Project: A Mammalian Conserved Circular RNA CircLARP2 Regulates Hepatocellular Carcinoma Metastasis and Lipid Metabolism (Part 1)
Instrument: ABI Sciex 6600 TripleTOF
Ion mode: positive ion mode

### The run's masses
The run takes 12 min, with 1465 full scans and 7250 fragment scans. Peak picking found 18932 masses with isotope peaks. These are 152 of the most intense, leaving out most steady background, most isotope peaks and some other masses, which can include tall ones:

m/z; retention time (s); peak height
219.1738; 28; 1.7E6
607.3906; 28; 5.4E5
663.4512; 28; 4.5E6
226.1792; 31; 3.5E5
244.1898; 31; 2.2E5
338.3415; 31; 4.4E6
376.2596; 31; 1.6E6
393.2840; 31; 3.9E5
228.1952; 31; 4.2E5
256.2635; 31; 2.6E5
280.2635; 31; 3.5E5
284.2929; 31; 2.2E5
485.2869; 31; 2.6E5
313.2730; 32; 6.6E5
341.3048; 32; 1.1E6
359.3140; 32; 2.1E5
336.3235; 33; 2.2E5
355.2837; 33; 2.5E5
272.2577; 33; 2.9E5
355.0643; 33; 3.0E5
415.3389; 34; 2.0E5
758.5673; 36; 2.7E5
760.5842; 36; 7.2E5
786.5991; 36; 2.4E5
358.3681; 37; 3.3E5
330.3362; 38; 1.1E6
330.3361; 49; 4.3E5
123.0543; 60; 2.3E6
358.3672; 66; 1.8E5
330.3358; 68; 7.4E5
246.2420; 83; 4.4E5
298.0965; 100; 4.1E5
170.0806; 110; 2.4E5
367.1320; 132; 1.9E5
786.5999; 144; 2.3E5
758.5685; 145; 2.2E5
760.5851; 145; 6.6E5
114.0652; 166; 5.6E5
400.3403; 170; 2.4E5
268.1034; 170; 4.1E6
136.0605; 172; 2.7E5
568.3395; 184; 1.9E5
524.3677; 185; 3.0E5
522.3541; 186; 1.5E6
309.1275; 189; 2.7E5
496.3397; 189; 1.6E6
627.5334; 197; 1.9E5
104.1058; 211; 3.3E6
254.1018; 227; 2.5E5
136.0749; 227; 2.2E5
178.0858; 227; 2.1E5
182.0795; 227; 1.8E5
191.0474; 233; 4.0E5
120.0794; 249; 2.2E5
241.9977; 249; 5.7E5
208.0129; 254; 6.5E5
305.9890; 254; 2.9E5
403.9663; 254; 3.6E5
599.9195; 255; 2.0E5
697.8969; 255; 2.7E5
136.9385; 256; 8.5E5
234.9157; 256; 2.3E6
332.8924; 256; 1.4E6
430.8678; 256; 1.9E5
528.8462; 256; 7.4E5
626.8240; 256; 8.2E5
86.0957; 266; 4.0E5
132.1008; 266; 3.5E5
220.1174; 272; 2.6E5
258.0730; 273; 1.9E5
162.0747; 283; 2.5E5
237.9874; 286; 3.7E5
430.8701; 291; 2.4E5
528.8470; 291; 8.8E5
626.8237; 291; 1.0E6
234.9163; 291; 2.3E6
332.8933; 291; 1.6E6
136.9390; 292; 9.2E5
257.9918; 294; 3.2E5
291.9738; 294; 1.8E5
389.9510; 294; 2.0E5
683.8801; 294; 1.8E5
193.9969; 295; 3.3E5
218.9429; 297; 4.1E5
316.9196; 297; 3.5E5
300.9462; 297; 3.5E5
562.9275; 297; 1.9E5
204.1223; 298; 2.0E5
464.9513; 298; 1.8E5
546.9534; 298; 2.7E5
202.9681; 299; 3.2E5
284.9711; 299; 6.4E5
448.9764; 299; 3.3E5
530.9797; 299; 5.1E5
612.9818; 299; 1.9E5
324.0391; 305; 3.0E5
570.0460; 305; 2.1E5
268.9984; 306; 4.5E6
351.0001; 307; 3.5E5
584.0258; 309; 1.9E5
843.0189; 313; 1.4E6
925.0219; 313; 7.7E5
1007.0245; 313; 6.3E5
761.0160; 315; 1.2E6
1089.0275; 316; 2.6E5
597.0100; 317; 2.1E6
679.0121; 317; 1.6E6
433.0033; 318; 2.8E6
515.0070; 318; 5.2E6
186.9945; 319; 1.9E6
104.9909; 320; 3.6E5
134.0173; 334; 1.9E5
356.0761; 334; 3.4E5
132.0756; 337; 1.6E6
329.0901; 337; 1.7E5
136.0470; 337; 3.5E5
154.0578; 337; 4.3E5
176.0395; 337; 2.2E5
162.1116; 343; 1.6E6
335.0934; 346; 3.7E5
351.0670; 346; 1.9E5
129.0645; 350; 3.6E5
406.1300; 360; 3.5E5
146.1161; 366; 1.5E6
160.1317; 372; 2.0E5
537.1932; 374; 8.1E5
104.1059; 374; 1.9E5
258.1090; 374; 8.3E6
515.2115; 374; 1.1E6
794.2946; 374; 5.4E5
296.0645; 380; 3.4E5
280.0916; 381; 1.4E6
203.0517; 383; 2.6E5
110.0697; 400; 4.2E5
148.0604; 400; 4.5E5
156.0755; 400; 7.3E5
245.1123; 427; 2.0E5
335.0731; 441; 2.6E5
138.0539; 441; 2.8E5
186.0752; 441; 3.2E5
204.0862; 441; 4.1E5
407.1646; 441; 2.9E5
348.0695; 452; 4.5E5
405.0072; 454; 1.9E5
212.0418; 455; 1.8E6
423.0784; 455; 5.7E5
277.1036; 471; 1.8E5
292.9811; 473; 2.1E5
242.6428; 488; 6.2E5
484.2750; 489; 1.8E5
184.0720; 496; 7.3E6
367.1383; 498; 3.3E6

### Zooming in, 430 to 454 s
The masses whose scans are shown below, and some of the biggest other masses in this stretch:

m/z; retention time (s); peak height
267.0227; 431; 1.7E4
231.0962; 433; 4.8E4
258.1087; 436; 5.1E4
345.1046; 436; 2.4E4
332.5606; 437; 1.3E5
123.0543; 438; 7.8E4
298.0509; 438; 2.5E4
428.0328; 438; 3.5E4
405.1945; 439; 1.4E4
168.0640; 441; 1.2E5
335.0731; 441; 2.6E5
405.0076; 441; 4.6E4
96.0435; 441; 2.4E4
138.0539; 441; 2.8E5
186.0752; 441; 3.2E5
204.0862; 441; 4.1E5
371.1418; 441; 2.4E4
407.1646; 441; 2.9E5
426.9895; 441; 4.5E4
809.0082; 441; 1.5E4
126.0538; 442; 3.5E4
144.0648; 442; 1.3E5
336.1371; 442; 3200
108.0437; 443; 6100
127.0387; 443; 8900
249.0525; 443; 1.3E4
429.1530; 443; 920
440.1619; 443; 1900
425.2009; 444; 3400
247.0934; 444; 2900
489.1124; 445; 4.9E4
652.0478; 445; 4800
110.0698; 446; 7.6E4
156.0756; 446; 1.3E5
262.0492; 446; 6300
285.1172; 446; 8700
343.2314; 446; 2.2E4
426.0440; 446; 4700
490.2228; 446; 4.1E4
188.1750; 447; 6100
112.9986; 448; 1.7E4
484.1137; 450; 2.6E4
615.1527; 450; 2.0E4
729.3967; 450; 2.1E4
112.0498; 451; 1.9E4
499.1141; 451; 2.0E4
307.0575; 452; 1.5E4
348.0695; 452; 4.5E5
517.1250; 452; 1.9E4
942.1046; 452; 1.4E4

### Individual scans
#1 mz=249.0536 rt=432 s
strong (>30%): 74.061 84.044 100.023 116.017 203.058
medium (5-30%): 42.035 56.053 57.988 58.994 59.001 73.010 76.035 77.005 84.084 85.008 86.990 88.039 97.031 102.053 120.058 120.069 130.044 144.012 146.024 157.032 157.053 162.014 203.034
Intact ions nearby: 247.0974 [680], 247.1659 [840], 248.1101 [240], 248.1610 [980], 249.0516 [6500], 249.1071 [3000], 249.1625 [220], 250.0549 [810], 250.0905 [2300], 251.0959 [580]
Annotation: Small ions: 88.039 C3H6NO2+, 84.044 C4H6NO+, 42.035 C2H4N+. Possible markers: 84.044 (glutamate or glutamine fragment). No confident formula. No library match.

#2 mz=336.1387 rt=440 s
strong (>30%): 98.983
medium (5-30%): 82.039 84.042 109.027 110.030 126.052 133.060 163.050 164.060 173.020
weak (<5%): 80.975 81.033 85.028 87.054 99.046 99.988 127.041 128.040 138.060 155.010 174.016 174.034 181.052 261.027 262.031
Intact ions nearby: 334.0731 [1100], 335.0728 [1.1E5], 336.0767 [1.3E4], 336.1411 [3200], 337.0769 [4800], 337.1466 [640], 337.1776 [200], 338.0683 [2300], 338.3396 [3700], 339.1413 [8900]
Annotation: Tentative composition C12H22N3O8+. A better scan would help confirm this. Some main peaks are unassigned, so the spectrum may be mixed. The spectrum may be mixed.

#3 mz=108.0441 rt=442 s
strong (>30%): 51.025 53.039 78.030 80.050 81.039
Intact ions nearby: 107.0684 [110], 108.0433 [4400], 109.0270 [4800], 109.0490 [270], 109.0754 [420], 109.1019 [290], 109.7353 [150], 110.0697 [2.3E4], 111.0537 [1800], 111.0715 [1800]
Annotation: C6H6NO+; most likely C6H5NO as [M+H]+. No structure assigned. A better scan would help confirm this.
Chance of each structure for C6H5NO [M+H]+: Pyridine-3-carbaldehyde, O=Cc1cccnc1 (0.19); Pyridine-2-carbaldehyde, O=Cc1ccccn1 (0.05); not listed (0.76)
Fragment ions: 80.050 C5H6N+ (CO lost); 53.039 C4H5+ (C2HNO lost)

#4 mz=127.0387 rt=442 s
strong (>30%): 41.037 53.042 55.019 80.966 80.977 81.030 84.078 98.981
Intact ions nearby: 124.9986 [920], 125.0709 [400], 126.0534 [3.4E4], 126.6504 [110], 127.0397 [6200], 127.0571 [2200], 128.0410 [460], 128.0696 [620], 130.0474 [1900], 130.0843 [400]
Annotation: The ion is C6H7O3+. Some main peaks are unassigned, so the spectrum may be mixed.

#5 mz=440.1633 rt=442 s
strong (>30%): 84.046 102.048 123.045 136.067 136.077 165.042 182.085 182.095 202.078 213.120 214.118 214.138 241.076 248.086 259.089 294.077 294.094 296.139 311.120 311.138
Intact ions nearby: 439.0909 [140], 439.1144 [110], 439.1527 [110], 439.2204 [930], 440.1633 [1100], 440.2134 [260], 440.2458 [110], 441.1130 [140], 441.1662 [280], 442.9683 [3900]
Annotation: C19H26N3O9+; most likely C19H25N3O9 as [M+H]+. No structure assigned. A better scan would help confirm this.
Chance of each structure for C19H25N3O9 [M+H]+: NC(CCC(=O)NC(CCC(=O)O)C(=O)NC(Cc1ccc(O)cc1)C(=O)O)C(=O)O (in silico) (0.06); Glu-Glu-Tyr, NC(CCC(=O)O)C(=O)NC(CCC(=O)O)C(=O)NC(Cc1ccc(O)cc1)C(=O)O (0.05); NC(CCC(=O)NC(CCC(=O)NC(Cc1ccc(O)cc1)C(=O)O)C(=O)O)C(=O)O (in silico) (0.05); not listed (0.84)
Fragment ions: 311.138 C18H19N2O3+; 296.139 C17H18N3O2+; 294.077 C17H12NO4+; 248.086 C8H14N3O6+; 241.076 C17H9N2+; 214.118 C9H16N3O3+; 182.095 C13H12N+; 84.046 C4H6NO+

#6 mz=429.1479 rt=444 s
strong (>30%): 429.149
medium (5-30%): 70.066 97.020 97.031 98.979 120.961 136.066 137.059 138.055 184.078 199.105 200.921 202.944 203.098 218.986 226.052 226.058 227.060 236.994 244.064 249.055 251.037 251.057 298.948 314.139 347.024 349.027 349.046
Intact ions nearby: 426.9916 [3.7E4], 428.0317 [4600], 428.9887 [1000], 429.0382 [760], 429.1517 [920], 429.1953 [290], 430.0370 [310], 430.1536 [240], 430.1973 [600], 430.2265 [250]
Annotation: The ion is C16H26N2NaO10+. Another ion of the same compound would help confirm this.
Fragment ions: 429.149 C16H26N2NaO10+ precursor; 251.037 C6H12NaO9+; 249.055 C4H13N2O10+; 218.986 C3H4N2NaO8+; 203.098 C6H16N2NaO4+; 199.105 C7H16N2NaO3+; 138.055 C7H8NO2+; 137.059 C8H9O2+; 70.066 C4H8N+

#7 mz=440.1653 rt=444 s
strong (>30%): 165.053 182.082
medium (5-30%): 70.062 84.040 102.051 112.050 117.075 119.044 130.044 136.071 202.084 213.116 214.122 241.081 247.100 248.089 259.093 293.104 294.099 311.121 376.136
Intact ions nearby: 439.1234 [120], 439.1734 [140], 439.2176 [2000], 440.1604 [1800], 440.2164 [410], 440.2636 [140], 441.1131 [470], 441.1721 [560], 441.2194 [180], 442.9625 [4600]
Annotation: C19H26N3O9+; most likely C19H25N3O9 as [M+H]+. No structure assigned. Likely class: Carboxylic acids and derivatives.
Chance of each structure for C19H25N3O9 [M+H]+: NC(CCC(=O)NC(CCC(=O)NC(Cc1ccc(O)cc1)C(=O)O)C(=O)O)C(=O)O (in silico) (0.15); NC(CCC(=O)NC(CCC(=O)O)C(=O)NC(Cc1ccc(O)cc1)C(=O)O)C(=O)O (in silico) (0.03); not listed (0.82)
Fragment ions: 259.093 C10H15N2O6+; 241.081 C10H13N2O5+; 214.122 C14H16NO+; 182.082 C9H12NO3+; 136.071 C3H10N3O3+; 119.044 C3H7N2O3+; 112.050 C4H6N3O+

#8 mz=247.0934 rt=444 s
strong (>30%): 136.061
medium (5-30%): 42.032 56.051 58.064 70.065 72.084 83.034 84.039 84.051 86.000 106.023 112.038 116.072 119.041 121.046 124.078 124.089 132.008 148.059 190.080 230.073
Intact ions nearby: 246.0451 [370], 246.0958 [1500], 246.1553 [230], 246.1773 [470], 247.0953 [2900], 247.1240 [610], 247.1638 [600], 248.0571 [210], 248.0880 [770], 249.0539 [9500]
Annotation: The ion is C10H11N6O2+. A better scan would help confirm this.
Chance of each structure for C10H10N6O2 [M+H]+: Nc1ncnc2c1ncn2C1CCC(=O)NC1=O (in silico) (0.08); O=C1CCC(C(=O)Nc2ncnc3nc[nH]c23)N1 (in silico) (0.04); not listed (0.88)
Fragment ions: 136.061 C5H6N5+; 112.038 C5H6NO2+; 70.065 C4H8N+; 56.051 C3H6N+; 42.032 C2H4N+

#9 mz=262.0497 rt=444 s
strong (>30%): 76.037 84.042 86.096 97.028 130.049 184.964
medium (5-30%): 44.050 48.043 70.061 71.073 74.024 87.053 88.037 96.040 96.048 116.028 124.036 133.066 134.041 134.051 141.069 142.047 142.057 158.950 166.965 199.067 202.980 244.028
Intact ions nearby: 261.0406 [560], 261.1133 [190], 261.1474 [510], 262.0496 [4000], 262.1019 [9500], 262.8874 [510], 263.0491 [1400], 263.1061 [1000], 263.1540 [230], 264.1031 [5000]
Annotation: Small ions: 74.024 C2H4NO2+, 44.050 C2H6N+. No confident formula. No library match. The spectrum may be mixed.

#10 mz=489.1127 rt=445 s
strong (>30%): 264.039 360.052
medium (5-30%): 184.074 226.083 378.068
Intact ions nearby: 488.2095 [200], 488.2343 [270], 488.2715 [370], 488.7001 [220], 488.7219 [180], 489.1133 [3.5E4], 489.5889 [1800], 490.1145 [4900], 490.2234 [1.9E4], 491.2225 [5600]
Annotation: [M]+ of Citicoline (C14H27N4O11P2); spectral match. C[N+](C)(C)CCOP(=O)(O)OP(=O)(O)OCC1OC(n2ccc(N)nc2=O)C(O)C1O

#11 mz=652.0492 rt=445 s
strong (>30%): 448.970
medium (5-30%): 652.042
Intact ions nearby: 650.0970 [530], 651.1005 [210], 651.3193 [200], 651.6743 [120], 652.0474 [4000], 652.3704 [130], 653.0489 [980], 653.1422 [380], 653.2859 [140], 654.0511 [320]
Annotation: Reads as inorganic or metal-containing ion.

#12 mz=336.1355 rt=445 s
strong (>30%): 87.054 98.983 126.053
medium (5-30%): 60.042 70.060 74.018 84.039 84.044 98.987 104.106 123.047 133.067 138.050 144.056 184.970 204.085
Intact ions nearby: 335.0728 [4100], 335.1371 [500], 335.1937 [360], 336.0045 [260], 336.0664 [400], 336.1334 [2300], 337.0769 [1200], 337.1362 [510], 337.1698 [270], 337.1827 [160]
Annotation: Small ions: 104.106 C5H14NO+, 87.054 C3H7N2O+, 84.044 C4H6NO+. Possible markers: 84.044 (glutamate or glutamine fragment). No confident formula. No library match.

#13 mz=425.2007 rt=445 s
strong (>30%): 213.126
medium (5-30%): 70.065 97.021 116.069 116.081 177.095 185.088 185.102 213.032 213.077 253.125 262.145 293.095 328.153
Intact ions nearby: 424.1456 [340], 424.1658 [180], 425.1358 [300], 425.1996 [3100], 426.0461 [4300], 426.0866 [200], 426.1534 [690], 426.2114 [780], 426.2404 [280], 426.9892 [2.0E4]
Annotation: Small ions: 116.069 C5H10NO2+, 70.065 C4H8N+. Possible markers: 70.065 (proline immonium). No confident formula. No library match.

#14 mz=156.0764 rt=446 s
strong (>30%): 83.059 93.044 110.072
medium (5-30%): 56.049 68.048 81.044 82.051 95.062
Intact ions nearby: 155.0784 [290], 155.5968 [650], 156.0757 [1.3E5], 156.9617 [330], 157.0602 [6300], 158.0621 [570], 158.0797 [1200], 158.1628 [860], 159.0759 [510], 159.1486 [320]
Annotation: C6H9N3O2, seen as [M+H]+. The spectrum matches histidine, [nH]1cncc1CC(N)C(=O)O (MSI level 2).
Fragment ions: 110.072 C5H8N3+ histidine immonium; 93.044 C5H5N2+ (CH5NO2 lost); 83.059 C4H7N2+ from *Cc1cnc[nH]1; 81.044 C4H5N2+ from *Cc1cnc[nH]1; 68.048 C4H6N+ (C2H4N2O2 lost); 56.049 C3H6N+

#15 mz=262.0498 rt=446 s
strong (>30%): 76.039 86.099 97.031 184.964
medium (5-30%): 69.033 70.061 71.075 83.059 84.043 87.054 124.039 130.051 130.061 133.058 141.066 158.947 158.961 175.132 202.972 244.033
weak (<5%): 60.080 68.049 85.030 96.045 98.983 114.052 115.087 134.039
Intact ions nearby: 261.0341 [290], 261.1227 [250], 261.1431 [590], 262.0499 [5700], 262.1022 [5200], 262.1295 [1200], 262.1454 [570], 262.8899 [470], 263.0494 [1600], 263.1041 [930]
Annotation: Small ions: 87.054 C3H7N2O+, 76.039 C2H6NO2+. No confident formula. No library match. The spectrum may be mixed.

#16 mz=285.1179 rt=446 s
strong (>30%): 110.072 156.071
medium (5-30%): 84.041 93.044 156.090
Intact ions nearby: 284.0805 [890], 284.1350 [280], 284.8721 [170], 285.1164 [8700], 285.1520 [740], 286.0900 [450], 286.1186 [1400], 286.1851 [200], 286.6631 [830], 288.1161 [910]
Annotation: Tentative composition C11H17N4O5+. This spectrum alone may not be enough to confirm it.
Chance of each structure for C11H16N4O5 [M+H]+: gamma-Glu-His, NC(CCC(=O)NC(Cc1cnc[nH]1)C(=O)O)C(=O)O (0.31); not listed (0.69)
Fragment ions: 110.072 C5H8N3+; 93.044 C5H5N2+

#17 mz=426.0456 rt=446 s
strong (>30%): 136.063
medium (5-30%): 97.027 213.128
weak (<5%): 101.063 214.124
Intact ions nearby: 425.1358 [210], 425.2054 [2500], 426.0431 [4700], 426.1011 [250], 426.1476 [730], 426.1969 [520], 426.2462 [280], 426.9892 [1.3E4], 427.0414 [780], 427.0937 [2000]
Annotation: C11H17N5O9PS+; most likely C11H16N5O9PS as [M+H]+. No structure assigned.
Chance of each structure for C11H16N5O9PS [M+H]+: CS(=O)(=O)OP(=O)(O)OCC1OC(n2cnc3c(N)ncnc32)C(O)C1O (in silico) (0.19); Nc1ncnc2c1ncn2C1OC(COP(=O)(O)CS(=O)(=O)O)C(O)C1O (0.04); not listed (0.77)

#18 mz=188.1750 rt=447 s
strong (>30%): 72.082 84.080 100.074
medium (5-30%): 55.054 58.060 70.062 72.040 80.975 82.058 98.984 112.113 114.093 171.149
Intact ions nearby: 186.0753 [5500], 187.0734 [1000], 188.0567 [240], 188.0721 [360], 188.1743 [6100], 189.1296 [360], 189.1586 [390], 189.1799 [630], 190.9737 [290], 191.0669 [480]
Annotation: C9H22N3O+; most likely C9H21N3O as [M+H]+. No structure assigned. A better scan would help confirm this.
Chance of each structure for C9H21N3O [M+H]+: N1-Acetylspermidine, CC(=O)NCCCNCCCCN (0.23); N8-Acetylspermidine, CC(=O)NCCCCNCCCN (0.05); not listed (0.72)
Fragment ions: 171.149 C9H19N2O+ (NH3 lost); 112.113 C7H14N+ (C2H8N2O lost); 84.080 C5H10N+; 72.082 C4H10N+; 55.054 C4H7+

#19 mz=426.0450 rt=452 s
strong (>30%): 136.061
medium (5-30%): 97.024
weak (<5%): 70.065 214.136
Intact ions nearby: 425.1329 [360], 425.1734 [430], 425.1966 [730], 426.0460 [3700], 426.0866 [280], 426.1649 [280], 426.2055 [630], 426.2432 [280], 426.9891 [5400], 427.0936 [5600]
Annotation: C11H17N5O9PS+; most likely C11H16N5O9PS as [M+H]+. No structure assigned. A better scan would help confirm this.
Chance of each structure for C11H16N5O9PS [M+H]+: CS(=O)(=O)OP(=O)(O)OCC1OC(n2cnc3c(N)ncnc32)C(O)C1O (in silico) (0.14); Nc1ncnc2c1ncn2C1OC(COP(=O)(O)CS(=O)(=O)O)C(O)C1O (0.03); not listed (0.83)
Fragment ions: 70.065 C4H8N+

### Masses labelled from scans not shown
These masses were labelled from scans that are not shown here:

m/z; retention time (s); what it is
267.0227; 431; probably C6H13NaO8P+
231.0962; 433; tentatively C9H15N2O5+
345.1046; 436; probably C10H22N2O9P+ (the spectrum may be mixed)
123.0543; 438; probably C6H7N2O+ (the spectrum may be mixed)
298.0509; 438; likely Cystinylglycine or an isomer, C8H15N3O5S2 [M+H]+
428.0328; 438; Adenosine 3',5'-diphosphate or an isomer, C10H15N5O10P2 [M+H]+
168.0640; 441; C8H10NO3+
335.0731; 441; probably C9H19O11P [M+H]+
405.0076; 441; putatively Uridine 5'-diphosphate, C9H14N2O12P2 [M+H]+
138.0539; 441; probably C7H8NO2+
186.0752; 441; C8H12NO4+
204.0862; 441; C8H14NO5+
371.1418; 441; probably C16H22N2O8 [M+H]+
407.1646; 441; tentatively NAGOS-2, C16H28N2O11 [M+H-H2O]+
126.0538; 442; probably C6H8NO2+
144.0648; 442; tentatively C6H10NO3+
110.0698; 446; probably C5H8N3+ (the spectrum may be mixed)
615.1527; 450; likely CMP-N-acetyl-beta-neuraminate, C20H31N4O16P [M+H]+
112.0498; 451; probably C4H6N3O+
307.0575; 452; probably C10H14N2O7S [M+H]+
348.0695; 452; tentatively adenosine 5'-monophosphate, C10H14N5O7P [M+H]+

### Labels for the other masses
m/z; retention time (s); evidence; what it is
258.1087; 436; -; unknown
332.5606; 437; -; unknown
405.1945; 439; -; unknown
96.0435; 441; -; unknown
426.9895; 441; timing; probably [M+Na]+ of the molecule that gives 405.0076 (putatively Uridine 5'-diphosphate)
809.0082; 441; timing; probably [2M+H]+ of the molecule that gives 405.0076 (putatively Uridine 5'-diphosphate)
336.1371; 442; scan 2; tentatively C12H22N3O8+ (the spectrum may be mixed)
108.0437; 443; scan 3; probably C6H5NO [M+H]+
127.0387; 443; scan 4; probably C6H7O3+ (the spectrum may be mixed)
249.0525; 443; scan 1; unknown
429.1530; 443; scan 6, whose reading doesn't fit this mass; unknown
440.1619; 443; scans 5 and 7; probably C19H25N3O9 [M+H]+
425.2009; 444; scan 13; unknown
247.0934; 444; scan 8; probably C10H11N6O2+
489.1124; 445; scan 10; putatively Citicoline, C14H27N4O11P2 [M]+
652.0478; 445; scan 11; probably an inorganic or metal-containing ion
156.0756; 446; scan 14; putatively histidine, C6H9N3O2 [M+H]+
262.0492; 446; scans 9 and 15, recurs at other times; unknown (perhaps background, or a peak's tail)
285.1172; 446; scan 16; tentatively C11H17N4O5+
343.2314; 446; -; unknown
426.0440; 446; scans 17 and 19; probably C11H16N5O9PS [M+H]+
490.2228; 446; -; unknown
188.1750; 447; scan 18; probably C9H21N3O [M+H]+
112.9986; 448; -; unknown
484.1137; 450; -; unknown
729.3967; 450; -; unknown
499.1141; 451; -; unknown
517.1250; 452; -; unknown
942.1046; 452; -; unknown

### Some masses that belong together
- At 441 s, 3 masses probably come from one molecule, putatively Uridine 5'-diphosphate (C9H14N2O12P2): 405.0076 [M+H]+, 426.9895 [M+Na]+ and 809.0082 [2M+H]+.